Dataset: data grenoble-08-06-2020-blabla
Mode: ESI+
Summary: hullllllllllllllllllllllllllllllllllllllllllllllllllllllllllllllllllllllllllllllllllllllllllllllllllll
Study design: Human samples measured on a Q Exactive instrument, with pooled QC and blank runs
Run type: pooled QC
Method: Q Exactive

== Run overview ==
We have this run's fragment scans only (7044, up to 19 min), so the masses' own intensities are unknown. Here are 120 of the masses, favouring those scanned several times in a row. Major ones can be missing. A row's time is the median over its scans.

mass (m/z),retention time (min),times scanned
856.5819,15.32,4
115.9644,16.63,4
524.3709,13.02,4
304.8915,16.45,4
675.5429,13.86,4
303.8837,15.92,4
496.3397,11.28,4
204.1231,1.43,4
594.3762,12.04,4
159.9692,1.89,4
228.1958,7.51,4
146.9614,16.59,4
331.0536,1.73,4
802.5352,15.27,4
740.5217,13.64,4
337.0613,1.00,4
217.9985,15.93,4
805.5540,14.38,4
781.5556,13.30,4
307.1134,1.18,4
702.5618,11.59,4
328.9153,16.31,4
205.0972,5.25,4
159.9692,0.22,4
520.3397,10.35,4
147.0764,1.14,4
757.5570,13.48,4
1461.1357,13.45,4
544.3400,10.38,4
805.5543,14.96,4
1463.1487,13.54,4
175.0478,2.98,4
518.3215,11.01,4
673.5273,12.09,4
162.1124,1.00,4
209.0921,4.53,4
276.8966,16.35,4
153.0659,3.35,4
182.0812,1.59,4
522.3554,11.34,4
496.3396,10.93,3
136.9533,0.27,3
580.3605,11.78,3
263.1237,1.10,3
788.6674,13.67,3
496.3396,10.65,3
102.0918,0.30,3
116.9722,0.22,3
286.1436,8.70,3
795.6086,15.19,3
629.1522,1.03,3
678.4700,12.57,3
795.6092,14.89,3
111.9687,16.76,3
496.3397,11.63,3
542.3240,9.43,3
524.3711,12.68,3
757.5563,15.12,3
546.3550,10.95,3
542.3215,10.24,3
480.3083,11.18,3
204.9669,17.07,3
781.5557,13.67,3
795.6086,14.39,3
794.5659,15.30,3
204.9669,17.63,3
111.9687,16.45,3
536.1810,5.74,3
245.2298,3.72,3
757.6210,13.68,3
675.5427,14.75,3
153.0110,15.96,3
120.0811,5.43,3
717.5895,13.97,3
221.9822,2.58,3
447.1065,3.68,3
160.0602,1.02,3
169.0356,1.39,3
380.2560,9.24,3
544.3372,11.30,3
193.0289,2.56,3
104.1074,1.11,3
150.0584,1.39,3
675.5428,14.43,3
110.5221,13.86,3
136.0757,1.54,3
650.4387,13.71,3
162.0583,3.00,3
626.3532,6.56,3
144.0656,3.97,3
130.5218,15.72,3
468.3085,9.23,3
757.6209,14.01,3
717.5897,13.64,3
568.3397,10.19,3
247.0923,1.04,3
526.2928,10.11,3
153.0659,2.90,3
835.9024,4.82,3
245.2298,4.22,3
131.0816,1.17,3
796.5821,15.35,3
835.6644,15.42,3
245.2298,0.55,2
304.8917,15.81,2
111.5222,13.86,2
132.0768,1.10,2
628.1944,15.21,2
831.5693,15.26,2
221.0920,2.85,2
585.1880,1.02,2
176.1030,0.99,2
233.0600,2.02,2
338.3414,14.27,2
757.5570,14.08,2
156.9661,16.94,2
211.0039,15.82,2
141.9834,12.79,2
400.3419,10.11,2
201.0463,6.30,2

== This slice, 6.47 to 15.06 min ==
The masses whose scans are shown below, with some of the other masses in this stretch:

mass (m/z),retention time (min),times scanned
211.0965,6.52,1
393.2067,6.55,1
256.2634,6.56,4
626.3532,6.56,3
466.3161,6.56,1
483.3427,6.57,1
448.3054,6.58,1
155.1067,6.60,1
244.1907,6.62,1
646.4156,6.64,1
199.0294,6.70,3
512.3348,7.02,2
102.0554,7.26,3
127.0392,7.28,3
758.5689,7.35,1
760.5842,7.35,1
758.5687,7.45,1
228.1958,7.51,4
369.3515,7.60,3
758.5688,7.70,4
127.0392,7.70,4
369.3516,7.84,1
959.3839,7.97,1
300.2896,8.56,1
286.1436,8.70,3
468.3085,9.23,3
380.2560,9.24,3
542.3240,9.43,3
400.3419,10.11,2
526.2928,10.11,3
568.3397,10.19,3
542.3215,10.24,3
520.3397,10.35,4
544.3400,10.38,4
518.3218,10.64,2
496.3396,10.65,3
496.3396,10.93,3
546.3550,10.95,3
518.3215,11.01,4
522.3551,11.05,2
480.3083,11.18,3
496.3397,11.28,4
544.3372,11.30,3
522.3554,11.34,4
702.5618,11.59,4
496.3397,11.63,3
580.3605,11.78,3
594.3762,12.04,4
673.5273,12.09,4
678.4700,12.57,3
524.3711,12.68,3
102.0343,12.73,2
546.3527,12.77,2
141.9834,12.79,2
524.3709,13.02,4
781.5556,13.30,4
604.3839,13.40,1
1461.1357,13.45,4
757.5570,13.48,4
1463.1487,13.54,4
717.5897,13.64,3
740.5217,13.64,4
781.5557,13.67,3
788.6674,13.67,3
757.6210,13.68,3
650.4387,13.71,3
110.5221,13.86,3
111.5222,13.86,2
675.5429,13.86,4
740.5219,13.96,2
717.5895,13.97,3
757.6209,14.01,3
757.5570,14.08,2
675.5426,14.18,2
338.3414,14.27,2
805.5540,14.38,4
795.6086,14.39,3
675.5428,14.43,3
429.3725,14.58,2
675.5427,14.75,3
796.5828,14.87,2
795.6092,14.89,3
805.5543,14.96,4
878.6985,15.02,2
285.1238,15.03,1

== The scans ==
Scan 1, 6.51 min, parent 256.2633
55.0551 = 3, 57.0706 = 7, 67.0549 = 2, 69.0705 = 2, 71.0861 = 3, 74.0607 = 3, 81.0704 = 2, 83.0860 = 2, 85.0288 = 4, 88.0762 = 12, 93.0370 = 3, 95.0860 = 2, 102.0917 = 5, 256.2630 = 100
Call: Likely Palmitamide, CCCCCCCCCCCCCCCC(N)=O or a close isomer (C16H33NO, [M+H]+). Confidence 0.70. Class: Fatty Acyls.
Peaks:
  55.0551 C4H7+
  57.0706 C4H9+
  67.0549 C5H7+
  69.0705 C5H9+
  71.0861 C5H11+
  74.0607 C3H8NO+
  81.0704 C6H9+
  83.0860 C6H11+
  88.0762 C4H10NO+
  95.0860 C7H11+
  102.0917 C5H12NO+
  256.2630 precursor

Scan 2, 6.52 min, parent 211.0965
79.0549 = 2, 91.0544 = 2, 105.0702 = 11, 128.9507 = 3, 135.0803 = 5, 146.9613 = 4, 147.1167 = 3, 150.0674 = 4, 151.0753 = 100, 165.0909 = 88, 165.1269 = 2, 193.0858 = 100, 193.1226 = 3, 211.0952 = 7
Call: [M+H]+ of C11H14O4; a weak lead is 3-(3,5-dimethoxyphenyl)propanoic acid, COc1cc(CCC(=O)O)cc(OC)c1 or something close to it. Confidence 0.50. Class: Phenylpropanoic acids.
Possible structures for C11H14O4 [M+H]+ (probability):
  3-(3,5-dimethoxyphenyl)propanoic acid, COc1cc(CCC(=O)O)cc(OC)c1, p=0.38
  not listed, p=0.62
Peaks:
  105.0702 C8H9+
  135.0803 C9H11O+ loss of C2H4O3
  151.0753 C9H11O2+ loss of C2H4O2
  165.0909 C10H13O2+ loss of CH2O2
  193.0858 C11H13O3+ loss of H2O
  211.0952 precursor

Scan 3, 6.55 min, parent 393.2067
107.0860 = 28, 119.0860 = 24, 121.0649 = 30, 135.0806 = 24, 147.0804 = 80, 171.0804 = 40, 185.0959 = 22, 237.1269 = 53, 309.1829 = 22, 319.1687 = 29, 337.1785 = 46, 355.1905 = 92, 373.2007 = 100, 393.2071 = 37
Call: Ion formula C22H30FO5+; adduct and structure open. Confidence 1.00. Class: Steroids and steroid derivatives.
Peaks:
  107.0860 C8H11+
  119.0860 C9H11+
  121.0649 C8H9O+
  135.0806 C9H11O+
  147.0804 C10H11O+
  171.0804 C12H11O+
  185.0959 C13H13O+
  355.1905 C22H27O4+
  393.2071 precursor

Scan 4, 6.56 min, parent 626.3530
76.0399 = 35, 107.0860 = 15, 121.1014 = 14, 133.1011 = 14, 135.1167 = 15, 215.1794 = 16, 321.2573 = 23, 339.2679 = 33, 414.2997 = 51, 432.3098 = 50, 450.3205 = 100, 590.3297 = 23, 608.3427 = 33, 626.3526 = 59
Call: [M+H]+ of C32H51NO11; a weak lead is Glycochenodeoxycholic acid 3-glucuronide, CC(CCC(=O)NCC(=O)O)C1CCC2C3C(O)CC4CC(OC5OC(C(=O)O)C(O)C(O)C5O)CCC4(C)C3CCC12C or something close to it. Confidence 0.52. Class: Steroids and steroid derivatives.
Possible structures for C32H51NO11 [M+H]+ (probability):
  Glycochenodeoxycholic acid 3-glucuronide, CC(CCC(=O)NCC(=O)O)C1CCC2C3C(O)CC4CC(OC5OC(C(=O)O)C(O)C(O)C5O)CCC4(C)C3CCC12C, p=0.30
  CC(CCC(=O)NCC(=O)O)C1CCC2C3CCC4CC(OC5OC(C(=O)O)C(O)C(O)C5O)CCC4(C)C3CC(O)C12C (in silico), p=0.04
  not listed, p=0.66
Peaks:
  76.0399 C2H6NO2+
  107.0860 C8H11+
  121.1014 C9H13+
  133.1011 C10H13+
  135.1167 C10H15+
  215.1794 C16H23+
  626.3526 precursor

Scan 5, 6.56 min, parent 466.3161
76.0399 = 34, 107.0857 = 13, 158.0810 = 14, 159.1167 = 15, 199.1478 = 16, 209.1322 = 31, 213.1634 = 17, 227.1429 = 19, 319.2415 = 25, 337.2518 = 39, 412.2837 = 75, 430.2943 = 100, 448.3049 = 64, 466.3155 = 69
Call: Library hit: glycocholic acid; C26H43NO6; [M+H]+; CC(CCC(=O)NCC(=O)O)C1CCC2C3C(O)CC4CC(O)CCC4(C)C3CC(O)C12C.
Peaks:
  76.0399 C2H6NO2+
  107.0857 C8H11+
  158.0810 C7H12NO3+ from *C(C)CCC(=O)NCC(=O)O
  159.1167 C12H15+
  227.1429 C16H19O+
  412.2837 C23H40O6+•
  466.3155 precursor

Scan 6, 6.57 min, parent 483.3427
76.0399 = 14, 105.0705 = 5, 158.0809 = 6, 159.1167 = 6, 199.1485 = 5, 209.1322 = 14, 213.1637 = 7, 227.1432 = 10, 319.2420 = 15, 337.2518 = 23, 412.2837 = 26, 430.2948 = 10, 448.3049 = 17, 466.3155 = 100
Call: Comes out with scan 5, and the two masses fit one molecule, C26H43NO6, as [M+H]+ there and [M+NH4]+ here. So this ion is probably C26H47N2O6+.

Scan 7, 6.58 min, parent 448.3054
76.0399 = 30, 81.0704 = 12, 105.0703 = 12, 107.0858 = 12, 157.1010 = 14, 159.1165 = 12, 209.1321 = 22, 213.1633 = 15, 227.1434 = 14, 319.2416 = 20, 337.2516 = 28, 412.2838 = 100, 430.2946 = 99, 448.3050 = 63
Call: Appears at about the same time as scan 5, and together they fit one molecule, C26H43NO6, as [M+H]+ there and [M+H-H2O]+ here. So this ion is probably C26H42NO5+.

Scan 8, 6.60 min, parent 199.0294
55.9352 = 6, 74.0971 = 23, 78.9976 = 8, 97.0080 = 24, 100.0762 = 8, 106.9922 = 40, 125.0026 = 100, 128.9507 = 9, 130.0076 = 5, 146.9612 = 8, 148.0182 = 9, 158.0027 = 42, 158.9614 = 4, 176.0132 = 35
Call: Unknown.

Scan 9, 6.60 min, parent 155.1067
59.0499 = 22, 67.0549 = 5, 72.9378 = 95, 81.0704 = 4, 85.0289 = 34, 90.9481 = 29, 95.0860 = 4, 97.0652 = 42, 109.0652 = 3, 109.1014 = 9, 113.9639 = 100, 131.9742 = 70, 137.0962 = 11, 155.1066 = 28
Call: C9H15O2+; most likely C9H14O2 as [M+H]+. No structure assigned. Some main peaks are unassigned, so the spectrum may be mixed.

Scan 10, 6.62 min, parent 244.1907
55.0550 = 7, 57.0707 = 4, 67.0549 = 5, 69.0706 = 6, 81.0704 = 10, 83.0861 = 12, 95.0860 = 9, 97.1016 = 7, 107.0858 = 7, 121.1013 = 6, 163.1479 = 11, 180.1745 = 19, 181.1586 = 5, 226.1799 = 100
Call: C13H26NO3+; most likely C13H25NO3 as [M+H]+. No structure assigned.

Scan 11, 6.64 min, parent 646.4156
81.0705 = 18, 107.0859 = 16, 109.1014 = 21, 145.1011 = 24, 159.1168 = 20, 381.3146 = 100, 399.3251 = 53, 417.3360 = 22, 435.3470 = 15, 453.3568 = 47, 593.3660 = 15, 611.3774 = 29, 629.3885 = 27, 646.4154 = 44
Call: C33H60NO11+; most likely C33H56O11 as [M+NH4]+. No structure assigned.

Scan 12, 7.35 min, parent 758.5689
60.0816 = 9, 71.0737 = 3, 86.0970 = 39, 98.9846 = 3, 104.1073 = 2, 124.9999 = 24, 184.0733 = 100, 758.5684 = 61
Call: PC 34:2, C42H80NO8P, [M+H]+; phosphatidylcholine by its class-specific fragments.
Peaks:
  60.0816 C3H10N+
  86.0970 C5H12N+
  124.9999 C2H6O4P+
  184.0733 C5H15NO4P+
  758.5684 precursor

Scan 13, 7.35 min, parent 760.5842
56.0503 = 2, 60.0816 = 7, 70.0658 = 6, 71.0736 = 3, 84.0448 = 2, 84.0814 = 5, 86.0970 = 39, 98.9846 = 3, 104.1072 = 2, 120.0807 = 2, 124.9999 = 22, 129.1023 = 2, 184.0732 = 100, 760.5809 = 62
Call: [M+H]+ of PC 34:1, C42H82NO8P (rule-based lipid annotation).
Peaks:
  60.0816 C3H10N+
  70.0658 C4H8N+
  84.0814 C5H10N+
  86.0970 C5H12N+
  124.9999 C2H6O4P+
  184.0732 C5H15NO4P+
  760.5809 precursor

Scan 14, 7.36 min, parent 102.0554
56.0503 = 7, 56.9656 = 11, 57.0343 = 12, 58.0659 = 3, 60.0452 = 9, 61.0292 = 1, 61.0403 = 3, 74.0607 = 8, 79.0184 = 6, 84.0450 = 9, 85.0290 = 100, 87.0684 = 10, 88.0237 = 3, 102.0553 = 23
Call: Ion formula C4H8NO2+; adduct and structure open. Confidence 0.92.
Peaks:
  56.0503 C3H6N+ loss of CH2O2
  57.0343 C3H5O+ loss of CH3NO
  60.0452 C2H6NO+ loss of C2H2O
  74.0607 C3H8NO+ loss of CO
  84.0450 C4H6NO+ loss of H2O
  85.0290 C4H5O2+ loss of NH3
  102.0553 precursor

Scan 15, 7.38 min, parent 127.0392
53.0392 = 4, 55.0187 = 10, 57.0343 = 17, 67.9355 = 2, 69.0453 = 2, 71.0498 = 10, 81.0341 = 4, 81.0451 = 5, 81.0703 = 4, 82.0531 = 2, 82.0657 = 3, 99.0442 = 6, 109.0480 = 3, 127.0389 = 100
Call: Ion formula C6H7O3+; adduct and structure open. Confidence 1.00.
Peaks:
  53.0392 C4H5+ loss of C2H2O3
  55.0187 C3H3O+ loss of C3H4O2
  57.0343 C3H5O+ loss of C3H2O2
  71.0498 C4H7O+ loss of C2O2
  81.0341 C5H5O+ loss of CH2O2
  99.0442 C5H7O2+ loss of CO
  127.0389 precursor

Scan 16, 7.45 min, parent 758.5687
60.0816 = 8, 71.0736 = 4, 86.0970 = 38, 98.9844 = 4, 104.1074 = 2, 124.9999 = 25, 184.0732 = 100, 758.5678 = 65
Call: phosphatidylcholine; PC 34:2; C42H80NO8P; [M+H]+.
Peaks:
  60.0816 C3H10N+
  86.0970 C5H12N+
  124.9999 C2H6O4P+
  184.0732 C5H15NO4P+
  758.5678 precursor

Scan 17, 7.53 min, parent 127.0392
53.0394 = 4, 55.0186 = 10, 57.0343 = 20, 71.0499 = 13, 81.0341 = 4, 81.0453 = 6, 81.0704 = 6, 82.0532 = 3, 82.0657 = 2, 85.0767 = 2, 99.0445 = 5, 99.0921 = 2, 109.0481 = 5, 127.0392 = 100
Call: Ion formula C6H7O3+; adduct and structure open. Confidence 1.00.
Peaks:
  53.0394 C4H5+ loss of C2H2O3
  55.0186 C3H3O+ loss of C3H4O2
  57.0343 C3H5O+ loss of C3H2O2
  71.0499 C4H7O+ loss of C2O2
  81.0341 C5H5O+ loss of CH2O2
  99.0445 C5H7O2+ loss of CO
  127.0392 precursor

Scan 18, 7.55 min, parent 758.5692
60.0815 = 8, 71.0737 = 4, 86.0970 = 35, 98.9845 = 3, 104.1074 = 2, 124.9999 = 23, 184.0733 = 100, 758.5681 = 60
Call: Lipid: PC 34:2 (C42H80NO8P, [M+H]+).
Peaks:
  60.0815 C3H10N+
  86.0970 C5H12N+
  124.9999 C2H6O4P+
  184.0733 C5H15NO4P+
  758.5681 precursor

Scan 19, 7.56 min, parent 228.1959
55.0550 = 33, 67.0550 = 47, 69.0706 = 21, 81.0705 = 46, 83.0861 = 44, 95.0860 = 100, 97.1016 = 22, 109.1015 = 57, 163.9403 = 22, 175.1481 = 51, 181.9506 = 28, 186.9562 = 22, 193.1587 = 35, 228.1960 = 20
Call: Ion formula C13H26NO2+; adduct and structure open. Confidence 0.99.
Peaks:
  55.0550 C4H7+
  67.0550 C5H7+
  69.0706 C5H9+
  81.0705 C6H9+
  83.0861 C6H11+
  95.0860 C7H11+
  97.1016 C7H13+
  109.1015 C8H13+
  175.1481 C13H19+ loss of 2 H2O + NH3
  193.1587 C13H21O+ loss of H2O + NH3
  228.1960 precursor

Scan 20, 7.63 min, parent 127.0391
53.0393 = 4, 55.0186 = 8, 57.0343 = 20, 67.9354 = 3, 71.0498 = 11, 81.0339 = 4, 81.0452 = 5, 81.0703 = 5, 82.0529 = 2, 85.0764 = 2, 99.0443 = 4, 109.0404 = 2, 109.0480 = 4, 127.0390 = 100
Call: Ion formula C6H7O3+; adduct and structure open. Confidence 1.00.
Peaks:
  53.0393 C4H5+ loss of C2H2O3
  55.0186 C3H3O+ loss of C3H4O2
  57.0343 C3H5O+ loss of C3H2O2
  71.0498 C4H7O+ loss of C2O2
  81.0339 C5H5O+ loss of CH2O2
  99.0443 C5H7O2+ loss of CO
  127.0390 precursor

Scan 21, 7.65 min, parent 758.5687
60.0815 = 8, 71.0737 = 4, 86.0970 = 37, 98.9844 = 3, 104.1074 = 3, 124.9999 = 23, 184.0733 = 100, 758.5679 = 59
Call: Lipid: PC 34:2 (C42H80NO8P, [M+H]+).
Peaks:
  60.0815 C3H10N+
  86.0970 C5H12N+
  124.9999 C2H6O4P+
  184.0733 C5H15NO4P+
  758.5679 precursor

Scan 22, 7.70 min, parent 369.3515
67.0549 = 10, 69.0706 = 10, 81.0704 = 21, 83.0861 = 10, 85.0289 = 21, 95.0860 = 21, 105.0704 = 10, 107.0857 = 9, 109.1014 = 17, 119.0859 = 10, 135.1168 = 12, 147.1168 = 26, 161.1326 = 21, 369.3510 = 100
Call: Ion formula C27H45+; adduct and structure open. Confidence 1.00. Class: Steroids and steroid derivatives.
Possible structures (probability):
  Cholestan-3-One, CC(C)CCCC(C)C1CCC2C3CCC4CC(=O)CCC4(C)C3CCC12C as [M+H-H2O]+, p=0.18
  5-beta-cholestan-3-beta,6-beta-diol, CC(C)CCCC(C)C1CCC2C3CC(O)C4CC(O)CCC4(C)C3CCC12C as [M+H-2H2O]+, p=0.07
  5beta-cholestane-3alpha,7alpha-diol, CC(C)CCCC(C)C1CCC2C3C(O)CC4CC(O)CCC4(C)C3CCC12C as [M+H-2H2O]+, p=0.06
  5alpha-Hydroxycholesterol, CC(C)CCCC(C)C1CCC2C3CCC4(O)CC(O)CCC4(C)C3CCC12C as [M+H-2H2O]+, p=0.06
  CC(C)CCCC(C)C1CCC2C3CCC4CC(O)CC(O)C4(C)C3CCC12C as [M+H-2H2O]+, p=0.05
  not listed, p=0.58
Peaks:
  67.0549 C5H7+
  69.0706 C5H9+
  81.0704 C6H9+
  83.0861 C6H11+
  95.0860 C7H11+
  105.0704 C8H9+
  107.0857 C8H11+
  109.1014 C8H13+
  119.0859 C9H11+
  135.1168 C10H15+
  147.1168 C11H15+
  161.1326 C12H17+
  369.3510 precursor

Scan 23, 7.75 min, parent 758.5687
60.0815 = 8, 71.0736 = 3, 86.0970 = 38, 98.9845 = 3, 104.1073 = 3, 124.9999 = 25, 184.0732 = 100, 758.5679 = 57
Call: [M+H]+ of PC 34:2, C42H80NO8P (rule-based lipid annotation).
Peaks:
  60.0815 C3H10N+
  86.0970 C5H12N+
  124.9999 C2H6O4P+
  184.0732 C5H15NO4P+
  758.5679 precursor

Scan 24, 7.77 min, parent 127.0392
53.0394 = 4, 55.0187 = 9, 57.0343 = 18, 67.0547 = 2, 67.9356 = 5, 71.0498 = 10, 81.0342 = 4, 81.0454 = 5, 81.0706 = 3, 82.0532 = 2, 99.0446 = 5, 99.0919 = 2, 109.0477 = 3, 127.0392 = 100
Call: Ion formula C6H7O3+; adduct and structure open. Confidence 1.00.
Peaks:
  53.0394 C4H5+ loss of C2H2O3
  55.0187 C3H3O+ loss of C3H4O2
  57.0343 C3H5O+ loss of C3H2O2
  71.0498 C4H7O+ loss of C2O2
  81.0342 C5H5O+ loss of CH2O2
  99.0446 C5H7O2+ loss of CO
  127.0392 precursor

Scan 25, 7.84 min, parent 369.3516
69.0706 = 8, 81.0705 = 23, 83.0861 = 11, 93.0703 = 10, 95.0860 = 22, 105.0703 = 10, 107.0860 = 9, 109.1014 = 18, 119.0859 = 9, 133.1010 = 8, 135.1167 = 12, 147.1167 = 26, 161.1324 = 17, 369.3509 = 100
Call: Ion formula C27H45+; adduct and structure open. Confidence 1.00. Class: Steroids and steroid derivatives.
Possible structures (probability):
  Cholestan-3-One, CC(C)CCCC(C)C1CCC2C3CCC4CC(=O)CCC4(C)C3CCC12C as [M+H-H2O]+, p=0.18
  5-beta-cholestan-3-beta,6-beta-diol, CC(C)CCCC(C)C1CCC2C3CC(O)C4CC(O)CCC4(C)C3CCC12C as [M+H-2H2O]+, p=0.07
  5beta-cholestane-3alpha,7alpha-diol, CC(C)CCCC(C)C1CCC2C3C(O)CC4CC(O)CCC4(C)C3CCC12C as [M+H-2H2O]+, p=0.06
  5alpha-Hydroxycholesterol, CC(C)CCCC(C)C1CCC2C3CCC4(O)CC(O)CCC4(C)C3CCC12C as [M+H-2H2O]+, p=0.06
  CC(C)CCCC(C)C1CCC2C3CCC4CC(O)CC(O)C4(C)C3CCC12C as [M+H-2H2O]+, p=0.05
  not listed, p=0.58
Peaks:
  69.0706 C5H9+
  81.0705 C6H9+
  83.0861 C6H11+
  93.0703 C7H9+
  95.0860 C7H11+
  105.0703 C8H9+
  107.0860 C8H11+
  109.1014 C8H13+
  119.0859 C9H11+
  133.1010 C10H13+
  135.1167 C10H15+
  147.1167 C11H15+
  161.1324 C12H17+
  369.3509 precursor

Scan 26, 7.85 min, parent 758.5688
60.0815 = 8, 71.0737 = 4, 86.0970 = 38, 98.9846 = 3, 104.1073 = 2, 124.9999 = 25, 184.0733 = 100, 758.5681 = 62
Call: [M+H]+ of PC 34:2, C42H80NO8P (rule-based lipid annotation).
Peaks:
  60.0815 C3H10N+
  86.0970 C5H12N+
  124.9999 C2H6O4P+
  184.0733 C5H15NO4P+
  758.5681 precursor

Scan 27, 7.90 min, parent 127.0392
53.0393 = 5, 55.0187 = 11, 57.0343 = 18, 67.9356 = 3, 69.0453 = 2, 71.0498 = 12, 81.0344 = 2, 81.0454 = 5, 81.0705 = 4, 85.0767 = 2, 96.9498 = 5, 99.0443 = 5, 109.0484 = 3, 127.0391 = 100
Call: Ion formula C6H7O3+; adduct and structure open. Confidence 1.00.
Peaks:
  53.0393 C4H5+ loss of C2H2O3
  55.0187 C3H3O+ loss of C3H4O2
  57.0343 C3H5O+ loss of C3H2O2
  71.0498 C4H7O+ loss of C2O2
  81.0344 C5H5O+ loss of CH2O2
  99.0443 C5H7O2+ loss of CO
  127.0391 precursor

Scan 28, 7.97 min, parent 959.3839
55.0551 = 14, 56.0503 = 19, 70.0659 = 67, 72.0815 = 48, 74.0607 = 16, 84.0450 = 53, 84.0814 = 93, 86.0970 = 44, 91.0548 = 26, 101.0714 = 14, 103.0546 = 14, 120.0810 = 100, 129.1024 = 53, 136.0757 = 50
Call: Fragments with one fitting formula: 136.0757 C8H10NO+, 129.1024 C6H13N2O+, 120.0810 C8H10N+, 103.0546 C8H7+, 101.0714 C4H9N2O+, 91.0548 C7H7+, 86.0970 C5H12N+, 84.0814 C5H10N+, 84.0450 C4H6NO+, 74.0607 C3H8NO+, 72.0815 C4H10N+, 70.0659 C4H8N+. Possible markers: 136.0757 (tyrosine immonium), 120.0810 (phenylalanine immonium), 91.0548 (benzyl or tropylium).

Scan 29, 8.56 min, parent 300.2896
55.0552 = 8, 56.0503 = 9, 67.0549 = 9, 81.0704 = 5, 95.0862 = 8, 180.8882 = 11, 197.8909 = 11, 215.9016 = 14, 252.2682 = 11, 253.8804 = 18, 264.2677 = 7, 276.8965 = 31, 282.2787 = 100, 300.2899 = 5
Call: Ion formula C18H38NO2+; adduct and structure open.

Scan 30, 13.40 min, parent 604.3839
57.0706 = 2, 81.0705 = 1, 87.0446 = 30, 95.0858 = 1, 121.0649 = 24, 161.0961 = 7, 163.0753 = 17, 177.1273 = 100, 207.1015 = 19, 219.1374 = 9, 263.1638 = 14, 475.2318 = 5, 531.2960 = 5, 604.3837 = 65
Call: [M+NH4]+ of C34H50O8, probably Cc1cc(CCC(=O)OCCOCCOCCOC(=O)CCc2cc(C)c(O)c(C(C)(C)C)c2)cc(C(C)(C)C)c1O. Confidence 0.83.
Possible structures for C34H50O8 [M+NH4]+ (probability):
  Cc1cc(CCC(=O)OCCOCCOCCOC(=O)CCc2cc(C)c(O)c(C(C)(C)C)c2)cc(C(C)(C)C)c1O, p=0.83
  not listed, p=0.17
Peaks:
  87.0446 C4H7O2+
  121.0649 C8H9O+
  161.0961 C11H13O+
  163.0753 C10H11O2+
  177.1273 C12H17O+ from *Cc1cc(C)c(O)c(C(C)(C)C)c1
  207.1015 C12H15O3+
  531.2960 C30H43O8+ loss of C4H11N
  604.3837 precursor

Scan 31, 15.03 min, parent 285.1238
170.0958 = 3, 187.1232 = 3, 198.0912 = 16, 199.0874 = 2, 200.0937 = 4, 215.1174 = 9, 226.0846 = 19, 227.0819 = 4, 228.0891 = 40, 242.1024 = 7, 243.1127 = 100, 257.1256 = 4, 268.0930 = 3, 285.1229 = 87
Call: C16H17N2O3+; most likely C16H16N2O3 as [M+H]+. No structure assigned. Confidence 0.75.
Peaks:
  198.0912 C13H12NO+ loss of C3H5NO2
  228.0891 C13H12N2O2+•
  243.1127 C14H15N2O2+ loss of C2H2O
  285.1229 precursor

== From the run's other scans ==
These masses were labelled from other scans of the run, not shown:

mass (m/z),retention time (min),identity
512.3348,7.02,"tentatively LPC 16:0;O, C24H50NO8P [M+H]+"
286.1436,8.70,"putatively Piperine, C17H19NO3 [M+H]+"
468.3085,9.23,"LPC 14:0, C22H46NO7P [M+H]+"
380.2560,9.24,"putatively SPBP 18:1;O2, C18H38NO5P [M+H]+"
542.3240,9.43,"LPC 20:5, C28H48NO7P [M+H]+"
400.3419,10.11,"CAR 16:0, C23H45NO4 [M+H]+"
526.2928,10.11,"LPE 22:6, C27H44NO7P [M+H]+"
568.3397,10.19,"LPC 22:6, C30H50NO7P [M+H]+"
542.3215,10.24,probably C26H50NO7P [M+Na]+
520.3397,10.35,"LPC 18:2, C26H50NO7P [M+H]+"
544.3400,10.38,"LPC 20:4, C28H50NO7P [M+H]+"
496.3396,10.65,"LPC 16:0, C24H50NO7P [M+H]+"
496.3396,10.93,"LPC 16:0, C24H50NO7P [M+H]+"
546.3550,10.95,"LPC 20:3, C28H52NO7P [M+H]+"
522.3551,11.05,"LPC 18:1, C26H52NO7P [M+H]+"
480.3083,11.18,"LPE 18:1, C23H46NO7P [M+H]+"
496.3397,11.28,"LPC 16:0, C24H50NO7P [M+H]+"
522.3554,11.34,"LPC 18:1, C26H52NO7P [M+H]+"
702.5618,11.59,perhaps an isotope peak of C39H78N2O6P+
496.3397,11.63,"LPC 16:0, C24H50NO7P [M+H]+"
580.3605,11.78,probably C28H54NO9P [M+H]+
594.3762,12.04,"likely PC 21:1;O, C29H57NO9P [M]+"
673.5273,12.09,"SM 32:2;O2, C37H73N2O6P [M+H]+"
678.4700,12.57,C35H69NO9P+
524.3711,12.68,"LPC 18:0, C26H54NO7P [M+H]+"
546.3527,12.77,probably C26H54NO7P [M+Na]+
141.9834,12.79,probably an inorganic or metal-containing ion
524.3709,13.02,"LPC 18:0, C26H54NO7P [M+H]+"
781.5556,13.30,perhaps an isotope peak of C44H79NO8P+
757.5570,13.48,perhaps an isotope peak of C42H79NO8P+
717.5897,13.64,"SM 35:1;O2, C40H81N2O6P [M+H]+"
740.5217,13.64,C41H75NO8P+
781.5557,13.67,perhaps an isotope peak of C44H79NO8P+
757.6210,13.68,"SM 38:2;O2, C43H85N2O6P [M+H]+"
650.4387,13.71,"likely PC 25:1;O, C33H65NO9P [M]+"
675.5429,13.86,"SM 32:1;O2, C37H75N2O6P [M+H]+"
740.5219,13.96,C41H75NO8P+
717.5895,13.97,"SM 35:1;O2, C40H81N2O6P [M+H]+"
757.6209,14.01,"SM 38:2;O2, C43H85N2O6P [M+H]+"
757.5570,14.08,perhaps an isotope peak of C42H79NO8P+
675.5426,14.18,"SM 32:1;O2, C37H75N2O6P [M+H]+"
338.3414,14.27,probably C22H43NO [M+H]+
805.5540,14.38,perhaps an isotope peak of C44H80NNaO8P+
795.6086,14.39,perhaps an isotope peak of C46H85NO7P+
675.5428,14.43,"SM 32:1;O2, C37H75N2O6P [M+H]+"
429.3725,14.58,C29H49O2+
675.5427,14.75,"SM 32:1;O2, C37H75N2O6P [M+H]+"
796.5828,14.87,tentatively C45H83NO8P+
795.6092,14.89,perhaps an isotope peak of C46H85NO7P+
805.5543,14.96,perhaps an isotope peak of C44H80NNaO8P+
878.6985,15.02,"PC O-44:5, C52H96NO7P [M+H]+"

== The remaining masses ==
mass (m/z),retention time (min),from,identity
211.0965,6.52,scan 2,"tentatively 3-(3,5-dimethoxyphenyl)propanoic acid or an isomer, C11H14O4 [M+H]+"
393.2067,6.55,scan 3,C22H30FO5+
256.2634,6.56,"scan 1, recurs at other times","likely Palmitamide or an isomer, C16H33NO [M+H]+, usually a lab contaminant (perhaps background, or a peak's tail)"
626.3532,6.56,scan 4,"tentatively Glycochenodeoxycholic acid 3-glucuronide or an isomer, C32H51NO11 [M+H]+"
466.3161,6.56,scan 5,"putatively glycocholic acid, C26H43NO6 [M+H]+"
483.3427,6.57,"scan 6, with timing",probably [M+NH4]+ of the molecule that gives 466.3161 (putatively glycocholic acid)
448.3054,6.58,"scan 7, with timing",probably [M+H-H2O]+ of the molecule that gives 466.3161 (putatively glycocholic acid)
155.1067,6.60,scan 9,probably C9H14O2 [M+H]+ (the spectrum may be mixed)
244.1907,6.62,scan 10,probably C13H25NO3 [M+H]+
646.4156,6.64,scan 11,probably C33H56O11 [M+NH4]+
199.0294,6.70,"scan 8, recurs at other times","no label (perhaps background, or a peak's tail)"
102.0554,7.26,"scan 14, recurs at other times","C4H8NO2+ (perhaps background, or a peak's tail)"
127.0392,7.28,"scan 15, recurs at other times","C6H7O3+ (perhaps background, or a peak's tail)"
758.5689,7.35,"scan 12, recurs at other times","PC 34:2, C42H80NO8P [M+H]+ (perhaps background, or a peak's tail)"
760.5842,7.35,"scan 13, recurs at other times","PC 34:1, C42H82NO8P [M+H]+ (perhaps background, or a peak's tail)"
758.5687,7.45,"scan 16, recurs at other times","PC 34:2, C42H80NO8P [M+H]+ (perhaps background, or a peak's tail)"
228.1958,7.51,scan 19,C13H26NO2+
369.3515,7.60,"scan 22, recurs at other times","C27H45+ (perhaps background, or a peak's tail)"
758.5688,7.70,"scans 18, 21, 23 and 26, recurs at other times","PC 34:2, C42H80NO8P [M+H]+ (perhaps background, or a peak's tail)"
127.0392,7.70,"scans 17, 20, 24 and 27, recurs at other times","C6H7O3+ (perhaps background, or a peak's tail)"
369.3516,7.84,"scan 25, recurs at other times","C27H45+ (perhaps background, or a peak's tail)"
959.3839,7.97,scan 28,no label
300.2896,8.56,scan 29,probably C18H38NO2+
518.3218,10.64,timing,probably [M+Na]+ of the molecule that gives 496.3396 (LPC 16:0)
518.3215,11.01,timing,probably [M+Na]+ of the molecule that gives 496.3396 (LPC 16:0)
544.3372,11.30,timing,probably [M+Na]+ of the molecule that gives 522.3554 (LPC 18:1)
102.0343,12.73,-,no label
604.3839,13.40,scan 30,"likely Cc1cc(CCC(=O)OCCOCCOCCOC(=O)CCc2cc(C)c(O)c(C(C)(C)C)c2)cc(C(C)(C)C)c1O, C34H50O8 [M+NH4]+, usually a lab contaminant"
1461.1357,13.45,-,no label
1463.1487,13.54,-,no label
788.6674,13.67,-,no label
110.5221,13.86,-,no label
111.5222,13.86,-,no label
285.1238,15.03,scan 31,probably C16H16N2O3 [M+H]+

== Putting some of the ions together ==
- At 6.56 min, 3 masses probably come from one molecule, putatively glycocholic acid (C26H43NO6): 466.3161 [M+H]+, 483.3427 [M+NH4]+ and 448.3054 [M+H-H2O]+.
- At 10.65 min, 2 masses probably come from one molecule, LPC 16:0 (C24H50NO7P): 496.3396 [M+H]+ and 518.3218 [M+Na]+.
- At 10.93 min, 2 masses probably come from one molecule, LPC 16:0 (C24H50NO7P): 496.3396 [M+H]+ and 518.3215 [M+Na]+.
- At 11.34 min, 2 masses probably come from one molecule, LPC 18:1 (C26H52NO7P): 522.3554 [M+H]+ and 544.3372 [M+Na]+.